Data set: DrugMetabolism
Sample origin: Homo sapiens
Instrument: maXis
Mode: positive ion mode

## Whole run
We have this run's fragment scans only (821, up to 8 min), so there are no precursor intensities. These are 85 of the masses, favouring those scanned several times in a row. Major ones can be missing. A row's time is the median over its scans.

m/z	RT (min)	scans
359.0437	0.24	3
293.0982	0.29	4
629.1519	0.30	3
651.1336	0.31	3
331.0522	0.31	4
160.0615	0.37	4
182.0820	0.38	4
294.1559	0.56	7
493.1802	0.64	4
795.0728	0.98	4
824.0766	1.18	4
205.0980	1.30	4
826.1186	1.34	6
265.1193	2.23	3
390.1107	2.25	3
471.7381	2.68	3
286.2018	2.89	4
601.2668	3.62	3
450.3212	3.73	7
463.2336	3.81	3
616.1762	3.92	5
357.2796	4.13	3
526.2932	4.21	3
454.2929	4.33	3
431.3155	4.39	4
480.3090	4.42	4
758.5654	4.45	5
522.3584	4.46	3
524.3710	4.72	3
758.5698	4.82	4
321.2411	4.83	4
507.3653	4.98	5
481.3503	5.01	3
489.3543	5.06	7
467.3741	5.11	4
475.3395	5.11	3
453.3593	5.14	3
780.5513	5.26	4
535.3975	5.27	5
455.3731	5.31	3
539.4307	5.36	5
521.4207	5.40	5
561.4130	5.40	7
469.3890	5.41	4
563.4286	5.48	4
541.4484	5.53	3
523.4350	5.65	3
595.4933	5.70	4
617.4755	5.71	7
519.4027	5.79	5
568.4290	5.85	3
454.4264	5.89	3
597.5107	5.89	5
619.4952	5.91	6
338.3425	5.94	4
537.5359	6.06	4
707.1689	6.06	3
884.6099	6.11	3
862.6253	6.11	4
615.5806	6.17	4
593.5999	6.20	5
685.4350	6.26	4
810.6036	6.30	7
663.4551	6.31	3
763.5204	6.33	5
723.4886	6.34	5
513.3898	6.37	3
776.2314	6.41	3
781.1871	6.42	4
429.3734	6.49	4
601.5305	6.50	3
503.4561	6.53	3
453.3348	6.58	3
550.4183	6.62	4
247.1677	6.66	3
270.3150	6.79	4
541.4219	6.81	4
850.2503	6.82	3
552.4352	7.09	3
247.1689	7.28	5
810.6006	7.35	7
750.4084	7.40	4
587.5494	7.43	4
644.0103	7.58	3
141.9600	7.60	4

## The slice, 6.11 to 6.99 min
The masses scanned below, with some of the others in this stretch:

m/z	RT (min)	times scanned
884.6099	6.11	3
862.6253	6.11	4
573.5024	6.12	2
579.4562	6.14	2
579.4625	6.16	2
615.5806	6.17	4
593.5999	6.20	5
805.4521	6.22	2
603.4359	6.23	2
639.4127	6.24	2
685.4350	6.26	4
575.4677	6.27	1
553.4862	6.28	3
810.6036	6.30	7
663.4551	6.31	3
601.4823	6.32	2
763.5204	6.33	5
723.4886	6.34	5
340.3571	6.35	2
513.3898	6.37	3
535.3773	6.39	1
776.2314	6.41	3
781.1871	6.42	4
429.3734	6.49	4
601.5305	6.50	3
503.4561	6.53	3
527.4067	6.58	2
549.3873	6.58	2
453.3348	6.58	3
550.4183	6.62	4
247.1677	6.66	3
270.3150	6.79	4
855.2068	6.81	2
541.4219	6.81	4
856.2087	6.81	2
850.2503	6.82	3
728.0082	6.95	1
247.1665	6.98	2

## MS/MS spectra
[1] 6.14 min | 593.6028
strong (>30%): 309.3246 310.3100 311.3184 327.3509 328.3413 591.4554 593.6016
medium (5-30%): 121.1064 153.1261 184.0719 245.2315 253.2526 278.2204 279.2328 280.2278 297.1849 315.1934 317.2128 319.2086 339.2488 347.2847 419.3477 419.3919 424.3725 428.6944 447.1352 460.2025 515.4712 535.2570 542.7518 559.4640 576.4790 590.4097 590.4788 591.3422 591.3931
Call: Best ion formula, uncertain: C38H77N2O2+. This scan alone may not settle the call.

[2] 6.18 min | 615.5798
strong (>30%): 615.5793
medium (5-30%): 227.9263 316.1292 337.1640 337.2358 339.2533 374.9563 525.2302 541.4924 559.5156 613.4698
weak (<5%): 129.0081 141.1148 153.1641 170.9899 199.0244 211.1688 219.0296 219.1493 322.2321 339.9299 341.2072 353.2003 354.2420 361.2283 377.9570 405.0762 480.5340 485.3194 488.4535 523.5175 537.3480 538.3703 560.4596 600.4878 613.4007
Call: Best ion formula, uncertain: C38H76N2NaO2+. This ion alone may not settle the call.

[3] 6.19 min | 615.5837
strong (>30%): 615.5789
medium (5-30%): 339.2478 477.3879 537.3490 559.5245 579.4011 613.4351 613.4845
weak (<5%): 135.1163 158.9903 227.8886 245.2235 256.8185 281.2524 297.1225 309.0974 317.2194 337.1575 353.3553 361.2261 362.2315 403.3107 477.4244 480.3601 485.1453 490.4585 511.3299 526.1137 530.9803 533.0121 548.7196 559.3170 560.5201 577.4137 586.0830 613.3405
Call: Best ion formula, uncertain: C38H76N2NaO2+. This ion alone may not settle the call.

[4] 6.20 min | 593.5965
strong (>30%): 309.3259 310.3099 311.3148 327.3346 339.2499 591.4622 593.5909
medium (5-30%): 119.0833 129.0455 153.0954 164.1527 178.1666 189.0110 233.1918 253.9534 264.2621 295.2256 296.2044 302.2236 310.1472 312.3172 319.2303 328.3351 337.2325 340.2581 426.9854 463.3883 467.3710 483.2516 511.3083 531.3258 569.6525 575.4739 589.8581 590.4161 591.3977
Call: Likely formula C38H76N2O2 ([M+H]+, ion C38H77N2O2+).

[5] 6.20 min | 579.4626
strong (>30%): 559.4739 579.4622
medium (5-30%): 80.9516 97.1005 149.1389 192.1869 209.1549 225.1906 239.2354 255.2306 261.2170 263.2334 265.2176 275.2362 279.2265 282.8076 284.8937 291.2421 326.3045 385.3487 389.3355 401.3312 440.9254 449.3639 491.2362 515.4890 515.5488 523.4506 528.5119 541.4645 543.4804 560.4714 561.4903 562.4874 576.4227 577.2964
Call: Best ion formula, uncertain: C35H63O6+.

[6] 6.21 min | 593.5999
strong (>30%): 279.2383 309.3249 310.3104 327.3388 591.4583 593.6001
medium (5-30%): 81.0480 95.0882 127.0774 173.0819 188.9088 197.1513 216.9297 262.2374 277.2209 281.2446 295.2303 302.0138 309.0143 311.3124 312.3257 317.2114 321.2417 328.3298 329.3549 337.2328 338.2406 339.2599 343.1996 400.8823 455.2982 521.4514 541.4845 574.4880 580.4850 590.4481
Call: Likely formula C38H76N2O2 ([M+H]+, ion C38H77N2O2+).

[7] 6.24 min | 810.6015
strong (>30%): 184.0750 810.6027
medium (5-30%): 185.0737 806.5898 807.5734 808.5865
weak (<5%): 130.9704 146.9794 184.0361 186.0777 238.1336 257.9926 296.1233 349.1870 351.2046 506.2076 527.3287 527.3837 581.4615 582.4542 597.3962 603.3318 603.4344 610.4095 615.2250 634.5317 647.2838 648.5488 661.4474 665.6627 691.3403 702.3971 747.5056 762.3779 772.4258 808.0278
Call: Likely formula C46H84NO8P ([M+H]+, ion C46H85NO8P+). Confidence 0.98. Likely class: Glycerophospholipids.
Peak formulas, by exact mass:
  810.6027 = C46H85NO8P+ (precursor)
  184.0750 = C5H15NO4P+

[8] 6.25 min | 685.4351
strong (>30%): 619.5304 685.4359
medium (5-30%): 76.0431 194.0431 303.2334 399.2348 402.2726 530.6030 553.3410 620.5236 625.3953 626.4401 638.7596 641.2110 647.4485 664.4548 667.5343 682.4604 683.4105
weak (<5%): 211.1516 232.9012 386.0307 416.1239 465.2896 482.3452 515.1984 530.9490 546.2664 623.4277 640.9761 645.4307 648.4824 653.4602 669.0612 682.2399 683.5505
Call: The ion is C42H63NaO4P+. This ion alone may not settle the call.

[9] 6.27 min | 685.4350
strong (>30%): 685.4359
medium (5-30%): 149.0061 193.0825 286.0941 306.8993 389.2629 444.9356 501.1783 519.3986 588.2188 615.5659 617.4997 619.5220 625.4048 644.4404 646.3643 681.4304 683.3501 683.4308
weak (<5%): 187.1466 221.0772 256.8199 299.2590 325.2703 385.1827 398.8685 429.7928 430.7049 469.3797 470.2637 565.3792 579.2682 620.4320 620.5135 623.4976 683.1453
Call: The ion is C42H63NaO4P+. This ion alone may not settle the call.

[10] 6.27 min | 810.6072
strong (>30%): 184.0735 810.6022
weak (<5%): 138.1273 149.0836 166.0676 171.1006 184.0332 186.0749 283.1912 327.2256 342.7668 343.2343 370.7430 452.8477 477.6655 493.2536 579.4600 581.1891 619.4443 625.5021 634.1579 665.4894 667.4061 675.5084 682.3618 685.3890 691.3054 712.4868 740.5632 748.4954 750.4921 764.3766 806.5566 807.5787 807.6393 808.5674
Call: Likely formula C46H84NO8P ([M+H]+, ion C46H85NO8P+). Confidence 0.91. Likely class: Glycerophospholipids. This scan alone may not settle the call.
Peak formulas, by exact mass:
  810.6022 = C46H85NO8P+ (precursor)
  184.0735 = C5H15NO4P+

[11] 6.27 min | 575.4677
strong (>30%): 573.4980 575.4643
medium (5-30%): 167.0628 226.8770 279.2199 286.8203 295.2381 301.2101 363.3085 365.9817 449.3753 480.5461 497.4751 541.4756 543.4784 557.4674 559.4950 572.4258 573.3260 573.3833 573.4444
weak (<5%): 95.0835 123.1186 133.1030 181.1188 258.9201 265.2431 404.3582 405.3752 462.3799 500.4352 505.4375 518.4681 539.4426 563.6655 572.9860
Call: By mass alone: 133.1030 C10H13+, 123.1186 C9H15+.

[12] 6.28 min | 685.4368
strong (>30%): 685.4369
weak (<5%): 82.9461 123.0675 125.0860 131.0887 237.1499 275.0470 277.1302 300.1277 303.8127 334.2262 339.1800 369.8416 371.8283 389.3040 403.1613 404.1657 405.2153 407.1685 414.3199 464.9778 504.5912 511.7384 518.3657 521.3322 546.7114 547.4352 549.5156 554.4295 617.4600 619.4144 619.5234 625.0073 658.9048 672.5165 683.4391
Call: The ion is C42H63NaO4P+. This ion alone may not settle the call.

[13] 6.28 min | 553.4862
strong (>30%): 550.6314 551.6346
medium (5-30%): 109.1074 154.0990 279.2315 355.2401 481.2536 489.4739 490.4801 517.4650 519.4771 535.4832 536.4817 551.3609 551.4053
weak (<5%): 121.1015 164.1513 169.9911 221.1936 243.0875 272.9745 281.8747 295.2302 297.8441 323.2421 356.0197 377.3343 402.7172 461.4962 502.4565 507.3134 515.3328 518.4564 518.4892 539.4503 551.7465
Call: Losses from the precursor: 2 H2O to 517.4650, CH2O2 + H2O to 489.4739.

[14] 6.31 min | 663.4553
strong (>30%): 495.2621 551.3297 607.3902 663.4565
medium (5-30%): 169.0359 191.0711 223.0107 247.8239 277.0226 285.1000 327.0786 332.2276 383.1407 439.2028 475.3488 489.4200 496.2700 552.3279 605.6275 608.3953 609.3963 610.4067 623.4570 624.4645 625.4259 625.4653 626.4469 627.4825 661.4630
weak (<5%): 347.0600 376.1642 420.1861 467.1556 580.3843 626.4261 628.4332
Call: The ion is C42H64O4P+.

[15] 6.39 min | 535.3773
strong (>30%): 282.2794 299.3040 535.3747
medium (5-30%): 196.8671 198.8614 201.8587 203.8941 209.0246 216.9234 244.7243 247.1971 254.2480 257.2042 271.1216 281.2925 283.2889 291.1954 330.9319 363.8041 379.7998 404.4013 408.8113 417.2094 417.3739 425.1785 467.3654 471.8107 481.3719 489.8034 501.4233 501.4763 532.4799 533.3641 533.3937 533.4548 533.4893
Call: The ion is C33H52NaO4+. This ion alone may not settle the call. Some main peaks are unassigned, so the spectrum may be mixed.

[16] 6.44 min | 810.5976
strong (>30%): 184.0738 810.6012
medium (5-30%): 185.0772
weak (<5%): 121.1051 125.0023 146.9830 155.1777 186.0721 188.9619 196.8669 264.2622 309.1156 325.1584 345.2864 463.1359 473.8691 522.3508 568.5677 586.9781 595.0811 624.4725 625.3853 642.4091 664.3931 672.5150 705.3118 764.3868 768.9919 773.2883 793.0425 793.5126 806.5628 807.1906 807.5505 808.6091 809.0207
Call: Likely formula C46H84NO8P ([M+H]+, ion C46H85NO8P+). Confidence 0.91. Likely class: Glycerophospholipids. This scan alone may not settle the call.
Peak formulas, by exact mass:
  810.6012 = C46H85NO8P+ (precursor)
  184.0738 = C5H15NO4P+

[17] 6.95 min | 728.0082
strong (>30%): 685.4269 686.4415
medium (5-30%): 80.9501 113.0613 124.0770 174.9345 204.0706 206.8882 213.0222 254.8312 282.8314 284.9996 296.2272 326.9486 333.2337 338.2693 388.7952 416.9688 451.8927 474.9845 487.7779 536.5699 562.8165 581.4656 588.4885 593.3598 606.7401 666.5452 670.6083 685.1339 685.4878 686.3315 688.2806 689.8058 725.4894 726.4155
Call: By mass alone: 124.0770 C7H10NO+, 113.0613 C6H9O2+.

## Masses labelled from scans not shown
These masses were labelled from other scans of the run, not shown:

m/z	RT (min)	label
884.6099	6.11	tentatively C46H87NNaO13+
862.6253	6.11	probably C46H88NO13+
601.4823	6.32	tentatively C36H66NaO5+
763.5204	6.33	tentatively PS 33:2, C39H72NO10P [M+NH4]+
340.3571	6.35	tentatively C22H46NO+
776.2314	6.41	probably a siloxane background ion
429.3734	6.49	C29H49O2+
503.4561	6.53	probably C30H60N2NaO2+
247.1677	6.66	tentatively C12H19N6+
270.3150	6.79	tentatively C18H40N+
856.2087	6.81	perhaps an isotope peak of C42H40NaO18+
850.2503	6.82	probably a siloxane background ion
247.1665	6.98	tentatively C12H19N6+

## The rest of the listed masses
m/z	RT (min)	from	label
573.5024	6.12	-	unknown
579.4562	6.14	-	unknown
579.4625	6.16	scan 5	tentatively C35H63O6+
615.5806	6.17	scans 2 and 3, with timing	probably [M+Na]+ of the molecule that gives 593.5999 (C38H76N2O2)
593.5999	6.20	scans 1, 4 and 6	probably C38H76N2O2 [M+H]+
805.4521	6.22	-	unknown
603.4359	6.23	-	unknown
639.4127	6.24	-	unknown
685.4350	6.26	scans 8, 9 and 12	probably C42H63NaO4P+
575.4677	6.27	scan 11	unknown
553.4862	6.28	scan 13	unknown
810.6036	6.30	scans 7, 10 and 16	probably C46H84NO8P [M+H]+
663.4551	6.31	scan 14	probably C42H64O4P+
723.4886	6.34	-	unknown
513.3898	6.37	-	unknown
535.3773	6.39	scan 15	probably C33H52NaO4+ (the spectrum may be mixed)
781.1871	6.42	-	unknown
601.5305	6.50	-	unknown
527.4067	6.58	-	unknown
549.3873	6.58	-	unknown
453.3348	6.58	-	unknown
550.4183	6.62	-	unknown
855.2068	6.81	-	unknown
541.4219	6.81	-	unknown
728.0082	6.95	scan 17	unknown

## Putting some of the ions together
- At 6.20 min, 2 masses probably come from one molecule, C38H76N2O2: 593.5999 [M+H]+ and 615.5806 [M+Na]+.